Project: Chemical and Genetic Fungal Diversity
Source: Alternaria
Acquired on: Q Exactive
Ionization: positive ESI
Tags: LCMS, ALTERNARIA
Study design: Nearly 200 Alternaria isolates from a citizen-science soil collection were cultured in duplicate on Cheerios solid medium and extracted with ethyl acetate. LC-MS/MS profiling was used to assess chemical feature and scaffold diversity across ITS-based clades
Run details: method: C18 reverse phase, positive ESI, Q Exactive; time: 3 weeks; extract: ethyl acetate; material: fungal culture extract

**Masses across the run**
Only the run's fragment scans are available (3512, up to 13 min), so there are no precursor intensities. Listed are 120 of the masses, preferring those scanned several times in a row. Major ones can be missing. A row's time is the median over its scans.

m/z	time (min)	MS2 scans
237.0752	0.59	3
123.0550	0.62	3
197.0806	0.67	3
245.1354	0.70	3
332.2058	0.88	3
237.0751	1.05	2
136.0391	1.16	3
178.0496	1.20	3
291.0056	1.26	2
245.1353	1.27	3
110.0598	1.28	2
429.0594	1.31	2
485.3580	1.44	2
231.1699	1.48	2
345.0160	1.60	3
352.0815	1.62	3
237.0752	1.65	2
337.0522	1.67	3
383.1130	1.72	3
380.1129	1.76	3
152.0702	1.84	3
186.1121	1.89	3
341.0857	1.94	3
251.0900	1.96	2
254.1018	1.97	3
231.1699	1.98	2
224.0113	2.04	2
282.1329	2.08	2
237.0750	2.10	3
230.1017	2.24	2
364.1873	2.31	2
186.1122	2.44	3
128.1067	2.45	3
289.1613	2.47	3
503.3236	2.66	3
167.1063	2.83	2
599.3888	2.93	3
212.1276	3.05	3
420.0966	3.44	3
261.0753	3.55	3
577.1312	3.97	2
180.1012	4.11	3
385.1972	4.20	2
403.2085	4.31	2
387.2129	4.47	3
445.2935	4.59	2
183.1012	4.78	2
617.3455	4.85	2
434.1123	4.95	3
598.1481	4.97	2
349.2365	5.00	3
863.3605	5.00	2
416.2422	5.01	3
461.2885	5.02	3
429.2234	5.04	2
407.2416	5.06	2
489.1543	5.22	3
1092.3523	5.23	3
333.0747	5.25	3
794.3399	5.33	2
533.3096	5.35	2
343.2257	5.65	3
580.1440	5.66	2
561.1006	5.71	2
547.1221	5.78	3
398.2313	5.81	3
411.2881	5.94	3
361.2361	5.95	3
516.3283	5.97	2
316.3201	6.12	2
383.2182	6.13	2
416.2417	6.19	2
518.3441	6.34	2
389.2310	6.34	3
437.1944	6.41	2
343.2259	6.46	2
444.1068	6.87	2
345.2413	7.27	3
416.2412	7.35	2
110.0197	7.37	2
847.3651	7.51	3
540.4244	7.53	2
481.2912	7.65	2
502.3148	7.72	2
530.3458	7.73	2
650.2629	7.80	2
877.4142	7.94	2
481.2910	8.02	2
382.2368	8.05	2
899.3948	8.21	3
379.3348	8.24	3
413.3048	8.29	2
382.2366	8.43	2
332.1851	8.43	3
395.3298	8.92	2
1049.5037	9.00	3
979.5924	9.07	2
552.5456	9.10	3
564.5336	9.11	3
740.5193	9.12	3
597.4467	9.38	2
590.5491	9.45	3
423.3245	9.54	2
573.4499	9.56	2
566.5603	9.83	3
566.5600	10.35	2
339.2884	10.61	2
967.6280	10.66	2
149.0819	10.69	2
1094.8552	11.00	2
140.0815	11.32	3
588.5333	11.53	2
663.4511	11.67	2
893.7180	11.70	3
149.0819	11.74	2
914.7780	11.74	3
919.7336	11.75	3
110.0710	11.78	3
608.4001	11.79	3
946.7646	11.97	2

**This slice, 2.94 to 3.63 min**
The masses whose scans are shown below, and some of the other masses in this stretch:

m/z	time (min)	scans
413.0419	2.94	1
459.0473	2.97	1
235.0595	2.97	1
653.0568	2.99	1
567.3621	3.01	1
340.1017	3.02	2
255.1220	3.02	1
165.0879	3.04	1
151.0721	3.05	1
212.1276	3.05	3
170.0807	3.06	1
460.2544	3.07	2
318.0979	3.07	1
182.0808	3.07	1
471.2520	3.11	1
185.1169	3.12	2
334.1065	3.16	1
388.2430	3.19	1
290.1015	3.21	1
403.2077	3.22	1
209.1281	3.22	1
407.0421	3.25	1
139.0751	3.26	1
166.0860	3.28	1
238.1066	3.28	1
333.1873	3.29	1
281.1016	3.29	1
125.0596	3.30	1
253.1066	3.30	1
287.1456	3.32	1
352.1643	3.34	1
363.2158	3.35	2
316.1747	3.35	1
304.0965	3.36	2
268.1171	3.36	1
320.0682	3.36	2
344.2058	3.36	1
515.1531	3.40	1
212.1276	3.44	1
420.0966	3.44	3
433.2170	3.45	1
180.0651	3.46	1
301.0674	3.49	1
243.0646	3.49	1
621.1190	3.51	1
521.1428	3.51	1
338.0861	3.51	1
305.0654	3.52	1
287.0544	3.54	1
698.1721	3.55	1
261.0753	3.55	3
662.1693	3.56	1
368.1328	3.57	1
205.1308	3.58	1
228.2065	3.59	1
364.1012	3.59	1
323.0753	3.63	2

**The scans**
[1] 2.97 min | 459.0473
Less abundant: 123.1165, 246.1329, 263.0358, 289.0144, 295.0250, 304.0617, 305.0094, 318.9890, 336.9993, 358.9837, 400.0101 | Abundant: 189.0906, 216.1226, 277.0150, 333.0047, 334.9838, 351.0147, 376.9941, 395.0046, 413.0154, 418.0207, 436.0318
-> By mass alone: 123.1165 C9H15+. Formula: undetermined. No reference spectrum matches.

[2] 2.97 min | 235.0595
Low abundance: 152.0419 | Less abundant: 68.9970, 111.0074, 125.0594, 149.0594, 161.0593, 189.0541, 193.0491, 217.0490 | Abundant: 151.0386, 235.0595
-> C12H11O5+; most likely C12H10O5 as [M+H]+. No structure assigned.
Chance of each structure for C12H10O5 [M+H]+:
6-(2,4-dihydroxy-6-methylphenyl)-4-hydroxypyran-2-one, Cc1cc(O)cc(O)c1-c1cc(O)cc(=O)o1 0.37
3-acetyl-4,7-dihydroxy-5-methylchromen-2-one, CC(=O)c1c(O)c2c(C)cc(O)cc2oc1=O 0.12
6-[(3,5-dihydroxyphenyl)methyl]-4-hydroxypyran-2-one, O=c1cc(O)cc(Cc2cc(O)cc(O)c2)o1 0.03
none of these 0.48
Fragment ions:
235.0595: precursor
217.0490: C12H9O4+ (loss of H2O)
193.0491: C10H9O4+ (loss of C2H2O)
189.0541: C11H9O3+ (loss of CH2O2)
161.0593: C10H9O2+ (loss of C2H2O3)
151.0386: C8H7O3+ (loss of C4H4O2)
149.0594: C9H9O2+ (loss of C3H2O3)
111.0074: C5H3O3+
68.9970: C3HO2+

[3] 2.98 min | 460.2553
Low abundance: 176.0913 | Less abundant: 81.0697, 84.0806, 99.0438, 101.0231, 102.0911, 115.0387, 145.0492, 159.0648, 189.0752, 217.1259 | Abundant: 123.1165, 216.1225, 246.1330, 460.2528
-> By mass alone: 159.0648 C7H11O4+, 145.0492 C6H9O4+, 123.1165 C9H15+, 115.0387 C5H7O3+, 102.0911 C5H12NO+, 101.0231 C4H5O3+, 99.0438 C5H7O2+, 84.0806 C5H10N+, 81.0697 C6H9+. Formula: undetermined. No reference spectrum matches.

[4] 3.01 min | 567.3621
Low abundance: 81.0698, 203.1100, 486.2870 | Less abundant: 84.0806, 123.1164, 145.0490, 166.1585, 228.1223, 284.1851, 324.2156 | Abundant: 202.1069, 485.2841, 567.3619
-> C30H51N2O8+; most likely C30H50N2O8 as [M+H]+. No structure assigned.
Fragment ions:
567.3619: precursor
485.2841: C24H41N2O8+ (loss of C6H10)
324.2156: C18H30NO4+
284.1851: C15H26NO4+
228.1223: C11H18NO4+
202.1069: C9H16NO4+
166.1585: C11H20N+
145.0490: C6H9O4+
123.1164: C9H15+
84.0806: C5H10N+
81.0698: C6H9+

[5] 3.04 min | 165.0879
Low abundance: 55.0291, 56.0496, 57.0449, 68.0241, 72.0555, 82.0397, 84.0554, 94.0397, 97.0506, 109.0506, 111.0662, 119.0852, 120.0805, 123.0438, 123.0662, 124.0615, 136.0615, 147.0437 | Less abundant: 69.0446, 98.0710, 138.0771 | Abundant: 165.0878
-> Ion formula C6H9N6+; adduct and structure open. Possibly formed in the source.
Fragment ions:
165.0878: precursor
138.0771: C5H8N5+ (loss of HCN)
136.0615: C5H6N5+ (loss of CH3N)
123.0662: C5H7N4+ (loss of CH2N2)
111.0662: C4H7N4+ (loss of C2H2N2)
109.0506: C4H5N4+ (loss of C2H4N2)
98.0710: C4H8N3+ (loss of C2HN3)
94.0397: C4H4N3+ (loss of C2H5N3)
84.0554: C3H6N3+ (loss of C3H3N3)
82.0397: C3H4N3+ (loss of C3H5N3)
69.0446: C3H5N2+ (loss of C3H4N4)
57.0449: C2H5N2+
56.0496: C3H6N+
55.0291: C2H3N2+

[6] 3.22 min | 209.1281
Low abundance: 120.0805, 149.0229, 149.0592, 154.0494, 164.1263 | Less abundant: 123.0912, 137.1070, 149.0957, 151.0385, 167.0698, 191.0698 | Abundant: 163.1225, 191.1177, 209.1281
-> Ion formula C11H17N2O2+; adduct and structure open.
Fragment ions:
209.1281: precursor
191.1177: C11H15N2O+ (loss of H2O)
163.1225: C10H15N2+ (loss of CH2O2)
149.0957: C10H13O+ (loss of CH4N2O)
149.0592: C9H9O2+ (loss of C2H8N2)
137.1070: C8H13N2+ (loss of C3H4O2)
123.0912: C7H11N2+ (loss of C4H6O2)
120.0805: C8H10N+ (loss of C3H7NO2)

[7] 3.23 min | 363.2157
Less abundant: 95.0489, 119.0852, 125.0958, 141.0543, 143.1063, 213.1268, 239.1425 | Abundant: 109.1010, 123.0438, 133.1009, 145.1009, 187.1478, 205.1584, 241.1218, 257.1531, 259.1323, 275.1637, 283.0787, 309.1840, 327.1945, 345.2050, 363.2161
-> C21H31O5+; most likely C21H30O5 as [M+H]+. No structure assigned.
Fragment ions:
363.2161: precursor
345.2050: C21H29O4+ (loss of H2O)
327.1945: C21H27O3+ (loss of 2 H2O)
309.1840: C21H25O2+ (loss of 3 H2O)
275.1637: C17H23O3+ (loss of C4H8O2)
259.1323: C16H19O3+
257.1531: C17H21O2+
213.1268: C15H17O+
205.1584: C14H21O+
187.1478: C14H19+
145.1009: C11H13+
143.1063: C8H15O2+
141.0543: C7H9O3+
133.1009: C10H13+
125.0958: C8H13O+
123.0438: C7H7O2+
119.0852: C9H11+
109.1010: C8H13+
95.0489: C6H7O+

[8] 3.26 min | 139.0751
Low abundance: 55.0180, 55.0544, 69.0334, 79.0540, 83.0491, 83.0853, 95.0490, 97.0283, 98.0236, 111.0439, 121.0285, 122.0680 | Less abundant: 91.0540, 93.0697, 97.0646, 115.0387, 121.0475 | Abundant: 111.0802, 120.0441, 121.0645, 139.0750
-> Ion formula C8H11O2+; adduct and structure open.
Fragment ions:
139.0750: precursor
121.0645: C8H9O+ (loss of H2O)
111.0802: C7H11O+ (loss of CO)
111.0439: C6H7O2+ (loss of C2H4)
97.0646: C6H9O+ (loss of C2H2O)
97.0283: C5H5O2+ (loss of C3H6)
95.0490: C6H7O+ (loss of C2H4O)
93.0697: C7H9+ (loss of CH2O2)
91.0540: C7H7+ (loss of CH4O2)
83.0853: C6H11+ (loss of C2O2)
83.0491: C5H7O+ (loss of C3H4O)
79.0540: C6H7+ (loss of C2H4O2)
69.0334: C4H5O+ (loss of C4H6O)
55.0544: C4H7+ (loss of C4H4O2)
55.0180: C3H3O+ (loss of C5H8O)

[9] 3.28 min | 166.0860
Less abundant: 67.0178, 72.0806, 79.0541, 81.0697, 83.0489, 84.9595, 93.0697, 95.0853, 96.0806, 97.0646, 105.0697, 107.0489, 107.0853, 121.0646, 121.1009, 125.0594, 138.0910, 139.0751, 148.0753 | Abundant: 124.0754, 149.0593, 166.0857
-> Ion formula C9H12NO2+; adduct and structure open.
Fragment ions:
166.0857: precursor
149.0593: C9H9O2+ (loss of NH3)
148.0753: C9H10NO+ (loss of H2O)
139.0751: C8H11O2+ (loss of HCN)
138.0910: C8H12NO+ (loss of CO)
125.0594: C7H9O2+ (loss of C2H3N)
124.0754: C7H10NO+ (loss of C2H2O)
121.0646: C8H9O+ (loss of CH3NO)
107.0853: C8H11+ (loss of CHNO2)
107.0489: C7H7O+ (loss of C2H5NO)
105.0697: C8H9+ (loss of CH3NO2)
97.0646: C6H9O+ (loss of C3H3NO)
96.0806: C6H10N+ (loss of C3H2O2)
95.0853: C7H11+ (loss of C2HNO2)
93.0697: C7H9+ (loss of C2H3NO2)
83.0489: C5H7O+ (loss of C4H5NO)
81.0697: C6H9+ (loss of C3H3NO2)
79.0541: C6H7+ (loss of C3H5NO2)
67.0178: C4H3O+ (loss of C5H9NO)

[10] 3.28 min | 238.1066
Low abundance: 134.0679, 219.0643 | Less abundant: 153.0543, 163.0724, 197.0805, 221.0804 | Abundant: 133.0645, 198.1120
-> Ion formula C12H16NO4+; adduct and structure open.
Fragment ions:
221.0804: C12H13O4+ (loss of NH3)
197.0805: C10H13O4+ (loss of C2H3N)
153.0543: C8H9O3+ (loss of C4H7NO)
133.0645: C9H9O+

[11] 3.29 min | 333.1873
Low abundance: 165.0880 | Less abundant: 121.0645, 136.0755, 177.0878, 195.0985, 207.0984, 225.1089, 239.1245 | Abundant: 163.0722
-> C12H25N6O5+; most likely C12H24N6O5 as [M+H]+. No structure assigned.
Chance of each structure for C12H24N6O5 [M+H]+:
COCN(COC)c1nc(NCO)nc(N(COC)COC)n1 0.47
COCNc1nc(N(CO)COC)nc(N(COC)COC)n1 0.30
none of these 0.23
Fragment ions:
239.1245: C9H15N6O2+
177.0878: C7H9N6+
165.0880: C6H9N6+
163.0722: C6H7N6+
136.0755: C8H10NO+
121.0645: C8H9O+

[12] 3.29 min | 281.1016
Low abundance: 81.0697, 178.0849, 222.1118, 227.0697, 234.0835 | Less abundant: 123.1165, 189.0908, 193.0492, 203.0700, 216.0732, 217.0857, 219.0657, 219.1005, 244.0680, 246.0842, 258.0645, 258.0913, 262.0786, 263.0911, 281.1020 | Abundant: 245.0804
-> C14H17O6+; most likely C14H16O6 as [M+H]+. No structure assigned.
Fragment ions:
281.1020: precursor
263.0911: C14H15O5+ (loss of H2O)
245.0804: C14H13O4+ (loss of 2 H2O)
227.0697: C14H11O3+ (loss of 3 H2O)
219.1005: C13H15O3+ (loss of CH2O3)
217.0857: C13H13O3+ (loss of CH2O2 + H2O)
203.0700: C12H11O3+ (loss of C2H6O3)
193.0492: C10H9O4+ (loss of C4H8O2)
189.0908: C12H13O2+ (loss of C2H4O4)
81.0697: C6H9+

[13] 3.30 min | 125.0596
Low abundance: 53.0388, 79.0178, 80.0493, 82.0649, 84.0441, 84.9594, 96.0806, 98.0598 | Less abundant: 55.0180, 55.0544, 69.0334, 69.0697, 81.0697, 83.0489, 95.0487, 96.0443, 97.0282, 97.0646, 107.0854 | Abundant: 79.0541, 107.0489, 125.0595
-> Ion formula C7H9O2+; adduct and structure open.
Fragment ions:
125.0595: precursor
107.0489: C7H7O+ (loss of H2O)
97.0646: C6H9O+ (loss of CO)
97.0282: C5H5O2+ (loss of C2H4)
95.0487: C6H7O+ (loss of CH2O)
83.0489: C5H7O+ (loss of C2H2O)
81.0697: C6H9+ (loss of CO2)
79.0541: C6H7+ (loss of CH2O2)
79.0178: C5H3O+ (loss of C2H6O)
69.0697: C5H9+ (loss of C2O2)
69.0334: C4H5O+ (loss of C3H4O)
55.0544: C4H7+ (loss of C3H2O2)
55.0180: C3H3O+ (loss of C4H6O)
53.0388: C4H5+ (loss of C3H4O2)

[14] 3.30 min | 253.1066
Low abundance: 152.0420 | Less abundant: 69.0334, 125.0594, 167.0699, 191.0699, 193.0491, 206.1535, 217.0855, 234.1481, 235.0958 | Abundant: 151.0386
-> C13H17O5+; most likely C13H16O5 as [M+H]+. No structure assigned. Likely class: Organooxygen compounds.
Fragment ions:
235.0958: C13H15O4+ (loss of H2O)
217.0855: C13H13O3+ (loss of 2 H2O)
193.0491: C10H9O4+ (loss of C3H8O)
191.0699: C11H11O3+ (loss of C2H6O2)
167.0699: C9H11O3+ (loss of C4H6O2)
151.0386: C8H7O3+
125.0594: C7H9O2+
69.0334: C4H5O+

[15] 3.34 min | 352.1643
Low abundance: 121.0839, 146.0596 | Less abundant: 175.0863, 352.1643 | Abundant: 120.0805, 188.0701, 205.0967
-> [M+H]+, C20H21N3O3, C(N)(Cc1ccccc1)C(=O)NC(Cc1c[nH]c2ccccc12)C(=O)O, H-phe-trp-oh [level 2] Isomers are not excluded. (Carboxylic acids and derivatives).
Fragment ions:
352.1643: precursor
205.0967: C11H13N2O2+ from *NC(Cc1c[nH]c2ccccc12)C(=O)O
188.0701: C11H10NO2+ from *C(Cc1c[nH]c2ccccc12)C(=O)O
175.0863: C10H11N2O+
146.0596: C9H8NO+
120.0805: C8H10N+ phenylalanine immonium

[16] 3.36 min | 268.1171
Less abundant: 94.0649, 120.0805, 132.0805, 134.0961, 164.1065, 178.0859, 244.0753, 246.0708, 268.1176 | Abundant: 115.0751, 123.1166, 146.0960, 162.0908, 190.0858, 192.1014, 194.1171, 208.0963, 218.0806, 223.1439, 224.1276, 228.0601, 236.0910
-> Tentative composition C13H18NO5+. Another ion of the same compound would help confirm this.
Fragment ions:
268.1176: precursor
236.0910: C12H14NO4+ (loss of CH4O)
224.1276: C12H18NO3+ (loss of CO2)
218.0806: C12H12NO3+
208.0963: C11H14NO3+ (loss of C2H4O2)
194.1171: C11H16NO2+ (loss of C2H2O3)
192.1014: C11H14NO2+ (loss of C2H4O3)
190.0858: C11H12NO2+ (loss of C2H6O3)
178.0859: C10H12NO2+ (loss of C3H6O3)
164.1065: C10H14NO+
162.0908: C10H12NO+
146.0960: C10H12N+
134.0961: C9H12N+
132.0805: C9H10N+
123.1166: C9H15+
120.0805: C8H10N+
115.0751: C6H11O2+
94.0649: C6H8N+

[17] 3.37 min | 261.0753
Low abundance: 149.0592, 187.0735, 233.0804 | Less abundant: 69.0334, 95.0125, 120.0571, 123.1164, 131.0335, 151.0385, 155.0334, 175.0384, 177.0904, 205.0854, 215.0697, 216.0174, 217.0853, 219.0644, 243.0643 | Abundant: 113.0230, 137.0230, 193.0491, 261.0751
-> C14H13O5+; most likely C14H12O5 as [M+H]+. No structure assigned.
Fragment ions:
261.0751: precursor
243.0643: C14H11O4+ (loss of H2O)
233.0804: C13H13O4+ (loss of CO)
219.0644: C12H11O4+ (loss of C2H2O)
217.0853: C13H13O3+ (loss of CO2)
215.0697: C13H11O3+ (loss of CH2O2)
205.0854: C12H13O3+ (loss of C2O2)
193.0491: C10H9O4+ (loss of C4H4O)
177.0904: C11H13O2+ (loss of C3O3)
175.0384: C10H7O3+ (loss of C4H6O2)
155.0334: C7H7O4+
151.0385: C8H7O3+
149.0592: C9H9O2+
137.0230: C7H5O3+
131.0335: C5H7O4+
120.0571: C8H8O+•
113.0230: C5H5O3+
95.0125: C5H3O2+
69.0334: C4H5O+

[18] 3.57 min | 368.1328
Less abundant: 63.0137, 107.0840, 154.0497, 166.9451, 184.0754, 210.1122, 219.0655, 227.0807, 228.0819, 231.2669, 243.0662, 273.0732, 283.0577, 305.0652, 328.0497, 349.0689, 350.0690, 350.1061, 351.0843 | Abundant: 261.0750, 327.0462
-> Tentative composition C17H22NO8+. This scan alone may not settle the call. Some main peaks are unassigned, so the spectrum may be mixed.

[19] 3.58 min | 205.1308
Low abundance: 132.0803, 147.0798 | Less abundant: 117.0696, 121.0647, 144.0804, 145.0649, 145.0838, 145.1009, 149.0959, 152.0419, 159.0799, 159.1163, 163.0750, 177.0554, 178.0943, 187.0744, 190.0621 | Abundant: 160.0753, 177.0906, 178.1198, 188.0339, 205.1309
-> Tentative composition C10H18N2NaO+. This scan alone may not settle the call.

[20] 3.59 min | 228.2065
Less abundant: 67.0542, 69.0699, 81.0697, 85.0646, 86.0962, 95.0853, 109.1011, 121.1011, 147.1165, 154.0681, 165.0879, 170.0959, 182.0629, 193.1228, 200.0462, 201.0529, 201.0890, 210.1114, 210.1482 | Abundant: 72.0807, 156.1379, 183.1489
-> Ion formula C12H26N3O+; adduct and structure open. This scan alone may not settle the call.
Fragment ions:
183.1489: C10H19N2O+ (loss of C2H7N)
156.1379: C9H18NO+ (loss of C3H8N2)
121.1011: C9H13+
109.1011: C8H13+
95.0853: C7H11+
86.0962: C5H12N+
85.0646: C5H9O+
81.0697: C6H9+
72.0807: C4H10N+
69.0699: C5H9+
67.0542: C5H7+

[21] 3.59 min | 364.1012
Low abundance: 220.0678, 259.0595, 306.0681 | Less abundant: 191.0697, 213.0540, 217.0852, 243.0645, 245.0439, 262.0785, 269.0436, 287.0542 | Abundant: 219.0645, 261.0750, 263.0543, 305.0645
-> Tentative composition C17H18NO8+.
Fragment ions:
305.0645: C15H13O7+ (loss of C2H5NO)
287.0542: C15H11O6+ (loss of C2H7NO2)
269.0436: C15H9O5+
263.0543: C13H11O6+
261.0750: C14H13O5+
259.0595: C14H11O5+
245.0439: C13H9O5+
243.0645: C14H11O4+
219.0645: C12H11O4+
217.0852: C13H13O3+
213.0540: C13H9O3+
191.0697: C11H11O3+

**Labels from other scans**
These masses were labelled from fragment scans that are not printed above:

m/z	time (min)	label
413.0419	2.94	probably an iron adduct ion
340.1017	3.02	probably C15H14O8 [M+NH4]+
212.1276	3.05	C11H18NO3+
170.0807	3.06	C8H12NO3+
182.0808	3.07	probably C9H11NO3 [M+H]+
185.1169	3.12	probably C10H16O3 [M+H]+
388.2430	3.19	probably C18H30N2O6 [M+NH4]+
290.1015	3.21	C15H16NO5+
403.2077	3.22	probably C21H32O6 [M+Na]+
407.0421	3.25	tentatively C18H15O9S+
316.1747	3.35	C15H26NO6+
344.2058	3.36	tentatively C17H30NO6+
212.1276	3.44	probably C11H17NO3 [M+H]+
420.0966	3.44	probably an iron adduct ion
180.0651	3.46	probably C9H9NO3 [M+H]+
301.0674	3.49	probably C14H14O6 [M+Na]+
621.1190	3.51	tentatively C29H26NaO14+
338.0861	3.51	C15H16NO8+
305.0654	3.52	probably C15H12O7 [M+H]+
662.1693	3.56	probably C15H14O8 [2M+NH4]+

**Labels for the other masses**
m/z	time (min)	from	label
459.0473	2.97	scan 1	no label
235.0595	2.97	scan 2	probably C12H10O5 [M+H]+
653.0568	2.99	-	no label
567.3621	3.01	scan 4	probably C30H50N2O8 [M+H]+
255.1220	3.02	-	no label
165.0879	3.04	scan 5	C6H9N6+
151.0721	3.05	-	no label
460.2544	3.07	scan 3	no label
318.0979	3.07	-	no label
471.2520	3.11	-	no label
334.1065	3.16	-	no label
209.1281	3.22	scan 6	C11H17N2O2+
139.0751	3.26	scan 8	C8H11O2+
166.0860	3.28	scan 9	C9H12NO2+
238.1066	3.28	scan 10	C12H16NO4+
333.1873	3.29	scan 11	probably C12H24N6O5 [M+H]+
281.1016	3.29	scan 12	probably C14H16O6 [M+H]+
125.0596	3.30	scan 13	C7H9O2+
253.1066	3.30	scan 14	probably C13H16O5 [M+H]+
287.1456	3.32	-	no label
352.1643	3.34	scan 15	putatively H-phe-trp-oh, C20H21N3O3 [M+H]+
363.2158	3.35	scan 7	probably C21H30O5 [M+H]+
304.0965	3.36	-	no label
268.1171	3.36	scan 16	tentatively C13H18NO5+
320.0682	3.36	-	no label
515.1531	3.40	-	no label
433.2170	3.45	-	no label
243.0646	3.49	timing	probably [M+H-H2O]+ of the molecule that gives 261.0753 (C14H12O5)
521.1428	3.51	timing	probably [2M+H]+ of the molecule that gives 261.0753 (C14H12O5)
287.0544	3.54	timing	probably [M+H-H2O]+ of the molecule that gives 305.0654 (C15H12O7)
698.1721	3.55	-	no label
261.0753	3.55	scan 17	probably C14H12O5 [M+H]+
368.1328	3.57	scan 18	tentatively C17H22NO8+ (the spectrum may be mixed)
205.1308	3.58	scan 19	tentatively C10H18N2NaO+
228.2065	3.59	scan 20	probably C12H26N3O+
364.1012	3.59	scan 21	tentatively C17H18NO8+
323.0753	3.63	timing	probably [M+H]+ of the molecule that gives 662.1693 (C15H14O8)

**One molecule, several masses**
- At 3.52 min, 2 masses probably come from one molecule, C15H12O7: 305.0654 [M+H]+ and 287.0544 [M+H-H2O]+.
- At 3.55 min, 3 masses probably come from one molecule, C14H12O5: 261.0753 [M+H]+, 243.0646 [M+H-H2O]+ and 521.1428 [2M+H]+.
- At 3.56 min, 2 masses probably come from one molecule, C15H14O8: 662.1693 [2M+NH4]+ and 323.0753 [M+H]+.